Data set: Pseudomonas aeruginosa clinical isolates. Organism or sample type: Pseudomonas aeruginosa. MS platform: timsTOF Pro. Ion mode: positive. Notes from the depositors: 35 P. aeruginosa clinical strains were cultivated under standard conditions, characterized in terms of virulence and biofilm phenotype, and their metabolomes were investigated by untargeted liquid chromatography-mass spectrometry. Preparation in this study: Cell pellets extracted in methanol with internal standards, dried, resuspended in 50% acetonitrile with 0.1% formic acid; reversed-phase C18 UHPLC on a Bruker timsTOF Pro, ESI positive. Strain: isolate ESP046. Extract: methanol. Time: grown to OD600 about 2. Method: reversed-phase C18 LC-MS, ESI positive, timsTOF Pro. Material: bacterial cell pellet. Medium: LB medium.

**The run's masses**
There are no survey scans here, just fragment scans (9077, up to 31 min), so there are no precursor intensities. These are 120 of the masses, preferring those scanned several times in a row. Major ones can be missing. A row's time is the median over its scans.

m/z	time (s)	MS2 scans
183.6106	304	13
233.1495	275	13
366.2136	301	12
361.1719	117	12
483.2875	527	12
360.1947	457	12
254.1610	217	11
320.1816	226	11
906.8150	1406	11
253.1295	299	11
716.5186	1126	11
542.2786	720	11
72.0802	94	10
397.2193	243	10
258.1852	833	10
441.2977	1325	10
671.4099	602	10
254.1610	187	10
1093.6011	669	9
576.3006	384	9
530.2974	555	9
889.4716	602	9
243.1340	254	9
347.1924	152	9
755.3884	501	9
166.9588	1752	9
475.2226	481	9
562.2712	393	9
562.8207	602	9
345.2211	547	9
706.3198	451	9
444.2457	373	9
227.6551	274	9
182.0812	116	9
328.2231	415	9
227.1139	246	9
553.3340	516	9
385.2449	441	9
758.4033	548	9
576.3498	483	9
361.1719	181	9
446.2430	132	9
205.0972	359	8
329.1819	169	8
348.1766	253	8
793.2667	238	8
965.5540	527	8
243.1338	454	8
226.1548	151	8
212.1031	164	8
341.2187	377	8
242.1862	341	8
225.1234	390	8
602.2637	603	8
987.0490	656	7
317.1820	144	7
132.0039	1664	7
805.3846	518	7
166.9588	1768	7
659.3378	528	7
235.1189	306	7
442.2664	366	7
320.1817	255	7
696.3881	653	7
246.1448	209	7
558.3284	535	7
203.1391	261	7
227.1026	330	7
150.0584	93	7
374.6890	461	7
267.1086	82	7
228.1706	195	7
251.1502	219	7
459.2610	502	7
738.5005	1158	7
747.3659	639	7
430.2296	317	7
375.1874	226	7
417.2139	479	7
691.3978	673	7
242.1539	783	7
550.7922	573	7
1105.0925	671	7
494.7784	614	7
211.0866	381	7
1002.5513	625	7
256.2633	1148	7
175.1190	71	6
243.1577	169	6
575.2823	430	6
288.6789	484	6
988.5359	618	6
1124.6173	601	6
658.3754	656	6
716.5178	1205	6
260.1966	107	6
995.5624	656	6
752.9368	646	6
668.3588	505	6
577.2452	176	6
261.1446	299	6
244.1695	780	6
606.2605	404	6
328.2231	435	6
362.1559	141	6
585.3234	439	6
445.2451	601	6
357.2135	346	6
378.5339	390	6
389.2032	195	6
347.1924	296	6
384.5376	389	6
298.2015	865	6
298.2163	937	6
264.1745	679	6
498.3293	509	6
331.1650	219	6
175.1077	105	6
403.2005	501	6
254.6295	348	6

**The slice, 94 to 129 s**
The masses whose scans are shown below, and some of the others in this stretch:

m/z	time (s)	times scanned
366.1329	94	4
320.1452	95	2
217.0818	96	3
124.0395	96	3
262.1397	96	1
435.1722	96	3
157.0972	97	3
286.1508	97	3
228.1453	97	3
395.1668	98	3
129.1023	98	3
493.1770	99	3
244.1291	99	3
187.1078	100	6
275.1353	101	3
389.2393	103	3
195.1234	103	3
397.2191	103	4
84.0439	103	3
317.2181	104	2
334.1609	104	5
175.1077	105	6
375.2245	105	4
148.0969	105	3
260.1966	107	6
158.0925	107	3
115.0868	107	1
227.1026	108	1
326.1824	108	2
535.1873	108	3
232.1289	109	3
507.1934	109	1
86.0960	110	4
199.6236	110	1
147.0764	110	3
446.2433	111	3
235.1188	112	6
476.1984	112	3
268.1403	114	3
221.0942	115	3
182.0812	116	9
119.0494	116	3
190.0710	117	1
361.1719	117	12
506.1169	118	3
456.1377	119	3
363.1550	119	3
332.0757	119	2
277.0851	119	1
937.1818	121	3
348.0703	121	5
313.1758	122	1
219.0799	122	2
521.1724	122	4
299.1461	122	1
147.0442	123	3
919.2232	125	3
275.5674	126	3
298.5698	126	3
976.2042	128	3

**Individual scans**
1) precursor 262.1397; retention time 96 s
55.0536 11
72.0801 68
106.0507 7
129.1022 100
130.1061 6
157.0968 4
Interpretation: Likely formula C10H19N3O5 ([M+H]+, ion C10H20N3O5+). Estimated probability 0.98. Class: Polypeptides.
Possible structures for C10H19N3O5 [M+H]+ (probability):
Gly-Val-Ser, CC(C)C(NC(=O)CN)C(=O)NC(CO)C(=O)O: 0.23
Val-Gly-Ser, CC(C)C(N)C(=O)NCC(=O)NC(CO)C(=O)O: 0.06
other: 0.71
Annotated peaks:
m/z 55.0536 C4H7+
m/z 72.0801 C4H10N+
m/z 106.0507 C3H8NO3+
m/z 129.1022 C6H13N2O+
m/z 157.0968 C7H13N2O2+

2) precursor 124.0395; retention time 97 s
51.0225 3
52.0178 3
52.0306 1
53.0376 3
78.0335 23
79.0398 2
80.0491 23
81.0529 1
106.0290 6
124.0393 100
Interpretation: [M+H]+, C6H5NO2, O=C(O)c1cccnc1, nicotinic acid [level 2] The isomer Isonicotinic acid (O=C(O)c1ccncc1) fits about as well. Compound class: Organoheterocyclic compounds > Pyridines and derivatives.
Annotated peaks:
m/z 51.0225 C4H3+ (loss of C2H3NO2)
m/z 78.0335 C5H4N+ (loss of CH2O2)
m/z 80.0491 C5H6N+ (loss of CO2)
m/z 106.0290 C6H4NO+ (loss of H2O)
m/z 124.0393 precursor

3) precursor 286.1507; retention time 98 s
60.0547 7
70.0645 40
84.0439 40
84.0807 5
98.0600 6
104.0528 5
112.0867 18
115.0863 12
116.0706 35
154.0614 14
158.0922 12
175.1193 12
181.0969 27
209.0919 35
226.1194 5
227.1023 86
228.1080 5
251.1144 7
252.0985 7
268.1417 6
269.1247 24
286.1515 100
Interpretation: Likely formula C11H19N5O4 ([M+H]+, ion C11H20N5O4+). Estimated probability 0.91. Class: Carboxylic acids and derivatives.
Possible structures for C11H19N5O4 [M+H]+ (probability):
cyclo(L-arginyl-glutamyl), N=C(N)NCCCC1NC(=O)C(CCC(=O)O)NC1=O: 0.35
NC(N)=NCCCC(NC(=O)C1CCC(=O)N1)C(=O)O: 0.10
other: 0.55
Annotated peaks:
m/z 70.0645 C4H8N+
m/z 84.0439 C4H6NO+
m/z 84.0807 C5H10N+
m/z 98.0600 C5H8NO+
m/z 112.0867 C5H10N3+
m/z 115.0863 C5H11N2O+
m/z 116.0706 C5H10NO2+
m/z 154.0614 C6H8N3O2+
m/z 158.0922 C6H12N3O2+
m/z 175.1193 C6H15N4O2+
m/z 181.0969 C9H13N2O2+
m/z 209.0919 C10H13N2O3+ (loss of CH7N3O)
m/z 226.1194 C10H16N3O3+ (loss of CH4N2O)
m/z 227.1023 C10H15N2O4+ (loss of CH5N3)
m/z 251.1144 C11H15N4O3+ (loss of H2O + NH3)
m/z 268.1417 C11H18N5O3+ (loss of H2O)
m/z 269.1247 C11H17N4O4+ (loss of NH3)
m/z 286.1515 precursor

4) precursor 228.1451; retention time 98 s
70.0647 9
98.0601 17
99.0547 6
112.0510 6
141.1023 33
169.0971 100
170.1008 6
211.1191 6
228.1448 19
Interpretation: Likely formula C9H17N5O2 ([M+H]+, ion C9H18N5O2+). Estimated probability 0.99. Class: Carboxylic acids and derivatives.
Annotated peaks:
m/z 70.0647 C4H8N+
m/z 98.0601 C5H8NO+
m/z 99.0547 C4H7N2O+
m/z 112.0510 C4H6N3O+
m/z 141.1023 C7H13N2O+ (loss of C2H5N3O)
m/z 169.0971 C8H13N2O2+ (loss of CH5N3)
m/z 211.1191 C9H15N4O2+ (loss of NH3)
m/z 228.1448 precursor

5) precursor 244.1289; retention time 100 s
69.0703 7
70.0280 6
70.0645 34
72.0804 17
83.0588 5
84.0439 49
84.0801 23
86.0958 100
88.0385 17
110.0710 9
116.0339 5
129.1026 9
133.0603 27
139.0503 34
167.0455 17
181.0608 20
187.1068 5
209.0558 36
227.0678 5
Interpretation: Ion formula C10H18N3O4+; adduct and structure open. Estimated probability 0.97.
Annotated peaks:
m/z 69.0703 C5H9+
m/z 70.0280 C3H4NO+
m/z 70.0645 C4H8N+
m/z 72.0804 C4H10N+
m/z 84.0439 C4H6NO+
m/z 84.0801 C5H10N+
m/z 86.0958 C5H12N+
m/z 88.0385 C3H6NO2+
m/z 110.0710 C5H8N3+
m/z 116.0339 C4H6NO3+
m/z 129.1026 C6H13N2O+
m/z 133.0603 C4H9N2O3+
m/z 139.0503 C6H7N2O2+
m/z 167.0455 C7H7N2O3+
m/z 181.0608 C8H9N2O3+

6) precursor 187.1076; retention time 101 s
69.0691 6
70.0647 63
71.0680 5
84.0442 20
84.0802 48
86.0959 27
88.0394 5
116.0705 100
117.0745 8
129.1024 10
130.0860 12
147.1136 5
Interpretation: Ion formula C8H15N2O3+; adduct and structure open. Estimated probability 1.00. Class: Carboxylic acids and derivatives.
Annotated peaks:
m/z 69.0691 C5H9+
m/z 70.0647 C4H8N+
m/z 84.0442 C4H6NO+
m/z 84.0802 C5H10N+
m/z 86.0959 C5H12N+
m/z 88.0394 C3H6NO2+ (loss of C5H9NO)
m/z 116.0705 C5H10NO2+ (loss of C3H5NO)
m/z 129.1024 C6H13N2O+ (loss of C2H2O2)
m/z 130.0860 C6H12NO2+ (loss of C2H3NO)

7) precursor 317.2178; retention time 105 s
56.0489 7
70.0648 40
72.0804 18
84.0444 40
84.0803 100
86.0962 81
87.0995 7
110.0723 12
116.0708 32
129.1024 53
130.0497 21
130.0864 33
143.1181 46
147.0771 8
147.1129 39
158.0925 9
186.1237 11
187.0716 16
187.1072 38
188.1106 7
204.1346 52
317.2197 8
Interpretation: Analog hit: leucylvalyllysine | CC(C)CC(N)C(=O)NC(C(=O)NC(CCCCN)C(=O)O)C(C)C | [M+H]+ | delta -42.0470 | -C3H6. Ion C14H29N4O4+, neutral C14H28N4O4. The formula is firmer than the structure.
Annotated peaks:
m/z 70.0648 C4H8N+
m/z 72.0804 C4H10N+
m/z 84.0444 C4H6NO+
m/z 84.0803 C5H10N+
m/z 86.0962 C5H12N+
m/z 116.0708 C5H10NO2+
m/z 129.1024 C6H13N2O+
m/z 130.0497 C5H8NO3+
m/z 130.0864 C6H12NO2+
m/z 143.1181 C7H15N2O+
m/z 147.0771 C5H11N2O3+
m/z 147.1129 C6H15N2O2+
m/z 158.0925 C6H12N3O2+
m/z 186.1237 C8H16N3O2+
m/z 187.1072 C8H15N2O3+
m/z 204.1346 C8H18N3O3+
m/z 317.2197 precursor

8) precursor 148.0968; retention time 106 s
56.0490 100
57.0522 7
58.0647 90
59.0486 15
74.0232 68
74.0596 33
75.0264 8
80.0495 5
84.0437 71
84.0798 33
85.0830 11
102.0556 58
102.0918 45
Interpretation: Ion formula C6H14NO3+; adduct and structure open. Estimated probability 1.00.
Annotated peaks:
m/z 56.0490 C3H6N+ (loss of C3H8O3)
m/z 58.0647 C3H8N+ (loss of C3H6O3)
m/z 59.0486 C3H7O+ (loss of C3H7NO2)
m/z 74.0232 C2H4NO2+ (loss of C4H10O)
m/z 74.0596 C3H8NO+ (loss of C3H6O2)
m/z 80.0495 C5H6N+
m/z 84.0437 C4H6NO+
m/z 102.0556 C4H8NO2+ (loss of C2H6O)
m/z 102.0918 C5H12NO+ (loss of CH2O2)

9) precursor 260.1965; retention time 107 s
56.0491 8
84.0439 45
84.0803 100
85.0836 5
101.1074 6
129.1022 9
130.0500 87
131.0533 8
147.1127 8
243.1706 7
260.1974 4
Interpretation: Tentatively H-Lys-Leu-OH, CC(C)CC(NC(=O)C(N)CCCCN)C(=O)O or a related isomer (C12H25N3O3, [M+H]+). Estimated probability 0.53. Class: Carboxylic acids and derivatives.
Annotated peaks:
m/z 56.0491 C3H6N+
m/z 84.0439 C4H6NO+
m/z 84.0803 C5H10N+
m/z 101.1074 C5H13N2+
m/z 129.1022 C6H13N2O+
m/z 130.0500 C5H8NO3+
m/z 147.1127 C6H15N2O2+
m/z 243.1706 C12H23N2O3+ (loss of NH3)
m/z 260.1974 precursor

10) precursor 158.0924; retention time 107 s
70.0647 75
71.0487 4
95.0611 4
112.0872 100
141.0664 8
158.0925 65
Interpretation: Likely formula C6H11N3O2 ([M+H]+, ion C6H12N3O2+). Estimated probability 0.98.
Possible structures for C6H11N3O2 [M+H]+ (probability):
2-amino-5-(cyanoamino)pentanoic acid, N#CNCCCC(N)C(=O)O: 0.30
NC1=NCCCC(C(=O)O)N1: 0.23
2-amino-2-(propyliminomethylimino)acetic acid, CCCN=CN=C(N)C(=O)O: 0.04
other: 0.43
Annotated peaks:
m/z 70.0647 C4H8N+ (loss of C2H4N2O2)
m/z 71.0487 C4H7O+ (loss of C2H5N3O)
m/z 95.0611 C5H7N2+ (loss of CH5NO2)
m/z 112.0872 C5H10N3+ (loss of CH2O2)
m/z 141.0664 C6H9N2O2+ (loss of NH3)
m/z 158.0925 precursor

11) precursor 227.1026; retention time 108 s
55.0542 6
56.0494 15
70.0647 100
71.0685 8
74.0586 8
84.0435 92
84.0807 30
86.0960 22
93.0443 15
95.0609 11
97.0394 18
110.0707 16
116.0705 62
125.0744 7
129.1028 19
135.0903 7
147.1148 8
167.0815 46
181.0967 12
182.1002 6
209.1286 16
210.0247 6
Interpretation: Likely formula C10H14N2O4 ([M+H]+, ion C10H15N2O4+). Estimated probability 0.80. Class: Carboxylic acids and derivatives.
Annotated peaks:
m/z 55.0542 C4H7+
m/z 56.0494 C3H6N+
m/z 70.0647 C4H8N+
m/z 84.0435 C4H6NO+
m/z 84.0807 C5H10N+
m/z 86.0960 C5H12N+
m/z 93.0443 C5H5N2+
m/z 95.0609 C5H7N2+
m/z 97.0394 C4H5N2O+
m/z 116.0705 C5H10NO2+
m/z 129.1028 C6H13N2O+ (loss of C4H2O3)
m/z 167.0815 C8H11N2O2+ (loss of C2H4O2)
m/z 181.0967 C9H13N2O2+ (loss of CH2O2)

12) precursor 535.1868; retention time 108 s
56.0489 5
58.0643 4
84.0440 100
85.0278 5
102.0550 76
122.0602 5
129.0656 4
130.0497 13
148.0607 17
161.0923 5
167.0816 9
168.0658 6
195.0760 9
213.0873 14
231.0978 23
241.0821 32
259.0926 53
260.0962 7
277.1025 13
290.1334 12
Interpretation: Likely formula C20H30N4O13 ([M+H]+, ion C20H31N4O13+). Estimated probability 0.99.
Possible structures for C20H30N4O13 [M+H]+ (probability):
NC(CCC(=O)O)C(=O)NC(CCC(=O)O)C(=O)NC(CCC(=O)O)C(=O)NC(CCC(=O)O)C(=O)O (in silico): 0.12
NC(CCC(=O)NC(CCC(=O)O)C(=O)NC(CCC(=O)NC(CCC(=O)O)C(=O)O)C(=O)O)C(=O)O: 0.06
NC(CCC(=O)O)C(=O)NC(CCC(=O)NC(CCC(=O)NC(CCC(=O)O)C(=O)O)C(=O)O)C(=O)O: 0.03
other: 0.79
Annotated peaks:
m/z 56.0489 C3H6N+
m/z 58.0643 C3H8N+
m/z 84.0440 C4H6NO+
m/z 85.0278 C4H5O2+
m/z 102.0550 C4H8NO2+
m/z 122.0602 C7H8NO+
m/z 129.0656 C5H9N2O2+
m/z 130.0497 C5H8NO3+
m/z 148.0607 C5H10NO4+
m/z 161.0923 C6H13N2O3+
m/z 167.0816 C8H11N2O2+
m/z 168.0658 C8H10NO3+
m/z 195.0760 C9H11N2O3+
m/z 213.0873 C9H13N2O4+
m/z 231.0978 C9H15N2O5+
m/z 241.0821 C10H13N2O5+
m/z 259.0926 C10H15N2O6+
m/z 277.1025 C10H17N2O7+

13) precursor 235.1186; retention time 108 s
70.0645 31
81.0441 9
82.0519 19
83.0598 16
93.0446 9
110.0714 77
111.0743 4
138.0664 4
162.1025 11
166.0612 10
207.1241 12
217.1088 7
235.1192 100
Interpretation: C11H14N4O2, seen as [M+H]+. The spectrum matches Cyclo(his-pro), [nH]1cncc1CC1NC(=O)C2CCCN2C1=O (MSI level 2). Isomers are not excluded.
Annotated peaks:
m/z 70.0645 C4H8N+
m/z 81.0441 C4H5N2+
m/z 83.0598 C4H7N2+
m/z 93.0446 C5H5N2+
m/z 110.0714 C5H8N3+
m/z 138.0664 C6H8N3O+ (loss of C5H7NO)
m/z 162.1025 C9H12N3+ (loss of C2H3NO2)
m/z 166.0612 C7H8N3O2+ (loss of C4H7N)
m/z 207.1241 C10H15N4O+ (loss of CO)
m/z 217.1088 C11H13N4O+ (loss of H2O)
m/z 235.1192 precursor

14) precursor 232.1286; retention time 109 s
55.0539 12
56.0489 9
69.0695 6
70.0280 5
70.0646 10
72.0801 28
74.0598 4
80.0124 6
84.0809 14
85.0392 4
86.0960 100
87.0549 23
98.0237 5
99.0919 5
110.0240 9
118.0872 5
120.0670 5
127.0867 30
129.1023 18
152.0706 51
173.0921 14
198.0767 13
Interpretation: Tentatively Asn-Val, CC(C)C(NC(=O)C(N)CC(N)=O)C(=O)O or a related isomer (C9H17N3O4, [M+H]+). Estimated probability 0.67. Class: Carboxylic acids and derivatives.
Annotated peaks:
m/z 55.0539 C4H7+
m/z 56.0489 C3H6N+
m/z 69.0695 C5H9+
m/z 70.0280 C3H4NO+
m/z 70.0646 C4H8N+
m/z 72.0801 C4H10N+
m/z 74.0598 C3H8NO+
m/z 80.0124 C4H2NO+
m/z 84.0809 C5H10N+
m/z 85.0392 C3H5N2O+
m/z 86.0960 C5H12N+
m/z 87.0549 C3H7N2O+
m/z 98.0237 C4H4NO2+
m/z 99.0919 C5H11N2+
m/z 110.0240 C5H4NO2+
m/z 118.0872 C5H12NO2+
m/z 127.0867 C6H11N2O+
m/z 129.1023 C6H13N2O+
m/z 152.0706 C8H10NO2+
m/z 173.0921 C7H13N2O3+ (loss of C2H5NO)

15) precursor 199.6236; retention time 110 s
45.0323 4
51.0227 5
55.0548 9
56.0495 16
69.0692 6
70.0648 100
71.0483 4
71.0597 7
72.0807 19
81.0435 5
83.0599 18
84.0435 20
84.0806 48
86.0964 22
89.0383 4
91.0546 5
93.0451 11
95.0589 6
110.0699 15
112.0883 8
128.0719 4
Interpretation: No confident formula. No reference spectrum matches.

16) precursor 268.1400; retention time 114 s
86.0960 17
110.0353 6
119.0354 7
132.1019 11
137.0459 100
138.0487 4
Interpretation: Tentative formulas, best first: C11H18N5O3+ 0.61. Top candidate: [M+H]+ of C11H17N5O3. Under C11H18N5O3+: peaks explained: 137.0459 C5H5N4O+, 132.1019 C6H14NO2+, 119.0354 C5H3N4+, 110.0353 C4H4N3O+, 86.0960 C5H12N+. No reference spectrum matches.

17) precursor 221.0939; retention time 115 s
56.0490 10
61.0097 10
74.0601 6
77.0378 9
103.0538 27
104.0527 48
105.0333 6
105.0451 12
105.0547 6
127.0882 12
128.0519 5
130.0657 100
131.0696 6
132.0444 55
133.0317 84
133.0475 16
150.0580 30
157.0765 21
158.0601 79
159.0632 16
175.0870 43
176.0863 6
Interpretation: By mass alone: 157.0765 C10H9N2+, 130.0657 C9H8N+, 105.0451 C6H5N2+, 103.0538 C8H7+, 74.0601 C3H8NO+, 56.0490 C3H6N+. Possible markers: 130.0657 (indole methylene). No confident formula. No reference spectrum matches.

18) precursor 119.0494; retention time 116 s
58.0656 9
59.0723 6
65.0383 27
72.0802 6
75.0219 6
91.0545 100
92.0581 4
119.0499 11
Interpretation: Ion formula C8H7O+; adduct and structure open. A better scan would help confirm this. Estimated probability 0.98.
Possible structures (probability):
Benzofuran, c1ccc2occc2c1 as [M+H]+: 0.10
Phenylacetic acid, O=C(O)Cc1ccccc1 as [M+H-H2O]+: 0.07
1H-2-benzofuran-2-ium, C1=[O+]Cc2ccccc21 as [M]+: 0.05
other: 0.78
Annotated peaks:
m/z 65.0383 C5H5+ (loss of C3H2O)
m/z 91.0545 C7H7+ (loss of CO)
m/z 119.0499 precursor

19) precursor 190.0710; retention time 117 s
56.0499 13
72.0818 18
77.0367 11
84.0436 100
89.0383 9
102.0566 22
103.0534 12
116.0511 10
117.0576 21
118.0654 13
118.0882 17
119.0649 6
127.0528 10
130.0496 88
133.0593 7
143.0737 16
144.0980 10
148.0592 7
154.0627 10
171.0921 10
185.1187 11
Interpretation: Likely formula C7H11NO5 ([M+H]+, ion C7H12NO5+). A better scan would help confirm this. Estimated probability 0.76.
Possible structures for C7H11NO5 [M+H]+ (probability):
N-acetyl-dl-glutamic acid, CC(=O)NC(CCC(=O)O)C(=O)O: 0.23
other: 0.77
Annotated peaks:
m/z 56.0499 C3H6N+
m/z 72.0818 C4H10N+
m/z 84.0436 C4H6NO+
m/z 130.0496 C5H8NO3+ (loss of C2H4O2)

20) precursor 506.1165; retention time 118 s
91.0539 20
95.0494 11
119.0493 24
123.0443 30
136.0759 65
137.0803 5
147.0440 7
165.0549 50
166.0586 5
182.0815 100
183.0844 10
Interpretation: By mass alone: 136.0759 C8H10NO+, 123.0443 C7H7O2+, 95.0494 C6H7O+, 91.0539 C7H7+. Possible markers: 136.0759 (tyrosine immonium), 91.0539 (benzyl or tropylium). No confident formula. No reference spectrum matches.

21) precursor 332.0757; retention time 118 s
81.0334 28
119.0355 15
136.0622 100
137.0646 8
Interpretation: Tentatively Deoxyadenosine monophosphate, Nc1ncnc2c1ncn2C1CC(O)C(COP(=O)(O)O)O1 or a related isomer (C10H14N5O6P, [M+H]+). Estimated probability 0.66.
Possible structures for C10H14N5O6P [M+H]+ (probability):
Deoxyadenosine monophosphate, Nc1ncnc2c1ncn2C1CC(O)C(COP(=O)(O)O)O1: 0.38
Nc1ncc2ncn(C3CC(O)C(COP(=O)(O)O)O3)c2n1: 0.04
other: 0.58
Annotated peaks:
m/z 81.0334 C5H5O+
m/z 119.0355 C5H3N4+
m/z 136.0622 C5H6N5+

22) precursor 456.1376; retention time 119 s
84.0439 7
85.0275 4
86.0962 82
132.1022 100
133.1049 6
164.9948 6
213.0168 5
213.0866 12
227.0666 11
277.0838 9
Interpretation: By mass alone: 132.1022 C6H14NO2+, 86.0962 C5H12N+, 84.0439 C4H6NO+. Possible markers: 86.0962 (leucine or isoleucine immonium). Tentative formulas, best first: C15H27N3O11P+ 0.37; C20H23N3NaO8+ 0.20. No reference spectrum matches.

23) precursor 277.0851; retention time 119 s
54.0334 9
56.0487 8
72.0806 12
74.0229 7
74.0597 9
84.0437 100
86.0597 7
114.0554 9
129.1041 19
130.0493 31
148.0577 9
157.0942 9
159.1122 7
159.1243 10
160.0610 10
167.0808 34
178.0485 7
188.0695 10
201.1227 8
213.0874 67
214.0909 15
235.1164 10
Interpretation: Likely formula C10H16N2O5S ([M+H]+, ion C10H17N2O5S+). Estimated probability 0.79. Class: Carboxylic acids and derivatives.
Possible structures (probability):
CS(=O)CCC(NC(=O)C1CCC(=O)N1)C(=O)O as [M+H]+ (in silico): 0.11
CS(=O)CCC(N)C(=O)NC(CCC(=O)O)C(=O)O as [M+H-H2O]+ (in silico): 0.04
other: 0.85
Annotated peaks:
m/z 54.0334 C3H4N+
m/z 56.0487 C3H6N+
m/z 72.0806 C4H10N+
m/z 74.0229 C2H4NO2+
m/z 74.0597 C3H8NO+
m/z 84.0437 C4H6NO+
m/z 86.0597 C4H8NO+
m/z 114.0554 C5H8NO2+
m/z 130.0493 C5H8NO3+
m/z 159.1122 C7H15N2O2+
m/z 160.0610 C6H10NO4+
m/z 167.0808 C8H11N2O2+
m/z 201.1227 C9H17N2O3+ (loss of CO2S)
m/z 213.0874 C9H13N2O4+ (loss of CH4OS)

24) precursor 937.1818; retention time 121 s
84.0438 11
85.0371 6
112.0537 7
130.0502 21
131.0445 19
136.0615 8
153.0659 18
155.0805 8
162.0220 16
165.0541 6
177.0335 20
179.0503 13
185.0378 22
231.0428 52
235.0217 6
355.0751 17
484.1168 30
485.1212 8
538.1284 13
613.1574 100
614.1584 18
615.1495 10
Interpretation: By mass alone: 153.0659 C7H9N2O2+, 130.0502 C5H8NO3+, 84.0438 C4H6NO+. No confident formula. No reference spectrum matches.

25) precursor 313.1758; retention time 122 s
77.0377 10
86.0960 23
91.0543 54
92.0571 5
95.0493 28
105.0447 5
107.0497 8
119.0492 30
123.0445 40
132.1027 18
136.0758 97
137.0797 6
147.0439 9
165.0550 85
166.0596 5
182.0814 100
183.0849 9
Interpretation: Tentative formulas, best first: C15H25N2O5+ 0.52. Top candidate: [M+H]+ of C15H24N2O5. Under C15H25N2O5+: assigned ions: 182.0814 C9H12NO3+, 165.0550 C9H9O3+, 147.0439 C9H7O2+, 136.0758 C8H10NO+, 132.1027 C6H14NO2+, 123.0445 C7H7O2+, 119.0492 C8H7O+, 107.0497 C7H7O+, 105.0447 C6H5N2+, 95.0493 C6H7O+, 91.0543 C7H7+, 86.0960 C5H12N+, 77.0377 C6H5+. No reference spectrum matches.

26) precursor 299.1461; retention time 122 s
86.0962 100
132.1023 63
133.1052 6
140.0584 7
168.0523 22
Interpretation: By mass alone: 132.1023 C6H14NO2+, 86.0962 C5H12N+. Possible markers: 86.0962 (leucine or isoleucine immonium). No confident formula. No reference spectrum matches.

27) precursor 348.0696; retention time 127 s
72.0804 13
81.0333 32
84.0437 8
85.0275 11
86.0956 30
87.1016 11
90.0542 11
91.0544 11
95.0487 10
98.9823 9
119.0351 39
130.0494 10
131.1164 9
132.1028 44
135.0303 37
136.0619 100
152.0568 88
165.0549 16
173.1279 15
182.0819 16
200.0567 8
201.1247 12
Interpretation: Tentative composition C10H15N5O7P+. Estimated probability 0.68.
Possible structures for C10H14N5O7P [M+H]+ (probability):
2'-Deoxyguanosine 5'-monophosphate, Nc1nc(O)c2ncn(C3CC(O)C(COP(=O)(O)O)O3)c2n1: 0.22
other: 0.78
Annotated peaks:
m/z 72.0804 C4H10N+
m/z 81.0333 C5H5O+
m/z 84.0437 C4H6NO+
m/z 86.0956 C5H12N+
m/z 90.0542 C3H8NO2+
m/z 91.0544 C7H7+
m/z 119.0351 C5H3N4+
m/z 130.0494 C5H8NO3+
m/z 135.0303 C5H3N4O+
m/z 136.0619 C5H6N5+
m/z 152.0568 C5H6N5O+
m/z 200.0567 C9H6N5O+

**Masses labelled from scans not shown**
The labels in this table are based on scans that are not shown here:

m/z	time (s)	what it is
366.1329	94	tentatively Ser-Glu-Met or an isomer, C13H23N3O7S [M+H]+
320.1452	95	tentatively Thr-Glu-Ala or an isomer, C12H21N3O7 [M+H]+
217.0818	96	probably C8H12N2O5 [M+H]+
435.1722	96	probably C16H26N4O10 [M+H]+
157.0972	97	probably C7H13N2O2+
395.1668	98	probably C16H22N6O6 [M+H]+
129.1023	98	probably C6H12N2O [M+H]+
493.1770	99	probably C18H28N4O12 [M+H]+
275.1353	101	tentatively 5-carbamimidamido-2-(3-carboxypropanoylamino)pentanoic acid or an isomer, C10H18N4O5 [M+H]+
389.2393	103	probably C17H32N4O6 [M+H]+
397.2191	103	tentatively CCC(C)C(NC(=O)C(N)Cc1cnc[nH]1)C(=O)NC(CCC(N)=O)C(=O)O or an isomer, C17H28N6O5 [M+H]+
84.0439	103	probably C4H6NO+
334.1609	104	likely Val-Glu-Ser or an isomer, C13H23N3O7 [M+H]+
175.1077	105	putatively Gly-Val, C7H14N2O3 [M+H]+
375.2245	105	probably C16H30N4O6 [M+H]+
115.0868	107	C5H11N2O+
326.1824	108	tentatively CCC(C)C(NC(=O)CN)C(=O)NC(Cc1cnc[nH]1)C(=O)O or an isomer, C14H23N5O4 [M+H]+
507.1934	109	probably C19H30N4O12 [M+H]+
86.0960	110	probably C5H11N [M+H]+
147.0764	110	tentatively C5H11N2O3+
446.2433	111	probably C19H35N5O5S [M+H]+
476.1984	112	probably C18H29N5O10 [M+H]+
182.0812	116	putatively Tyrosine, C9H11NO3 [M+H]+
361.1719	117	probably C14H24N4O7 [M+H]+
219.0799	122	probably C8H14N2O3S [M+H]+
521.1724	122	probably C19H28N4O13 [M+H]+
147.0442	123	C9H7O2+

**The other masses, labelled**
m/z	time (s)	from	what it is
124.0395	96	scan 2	putatively nicotinic acid or an isomer, C6H5NO2 [M+H]+
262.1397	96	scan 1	probably C10H19N3O5 [M+H]+
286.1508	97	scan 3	probably C11H19N5O4 [M+H]+
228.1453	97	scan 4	probably C9H17N5O2 [M+H]+
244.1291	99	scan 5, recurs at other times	C10H18N3O4+ (perhaps background, or a peak's tail)
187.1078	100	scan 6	C8H15N2O3+
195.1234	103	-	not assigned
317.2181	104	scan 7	probably C14H28N4O4 [M+H]+
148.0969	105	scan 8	C6H14NO3+
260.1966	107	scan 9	tentatively H-Lys-Leu-OH or an isomer, C12H25N3O3 [M+H]+
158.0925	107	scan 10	probably C6H11N3O2 [M+H]+
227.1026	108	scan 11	probably C10H14N2O4 [M+H]+
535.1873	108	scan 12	probably C20H30N4O13 [M+H]+
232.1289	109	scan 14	tentatively Asn-Val or an isomer, C9H17N3O4 [M+H]+
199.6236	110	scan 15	not assigned
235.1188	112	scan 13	putatively Cyclo(his-pro), C11H14N4O2 [M+H]+
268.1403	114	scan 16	not assigned
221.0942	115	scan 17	not assigned
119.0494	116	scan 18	probably C8H7O+
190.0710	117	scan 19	probably C7H11NO5 [M+H]+
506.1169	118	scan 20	not assigned
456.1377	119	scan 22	not assigned
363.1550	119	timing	probably [2M+H]+ of the molecule that gives 182.0812 (putatively Tyrosine)
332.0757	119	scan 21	tentatively Deoxyadenosine monophosphate or an isomer, C10H14N5O6P [M+H]+
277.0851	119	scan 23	probably C10H16N2O5S [M+H]+
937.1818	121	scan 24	not assigned
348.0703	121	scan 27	tentatively C10H15N5O7P+
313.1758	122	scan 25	not assigned
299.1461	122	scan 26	not assigned
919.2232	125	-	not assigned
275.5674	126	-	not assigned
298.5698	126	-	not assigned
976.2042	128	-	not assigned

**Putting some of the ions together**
- At 116 s, 2 masses probably come from one molecule, putatively Tyrosine (C9H11NO3): 182.0812 [M+H]+ and 363.1550 [2M+H]+.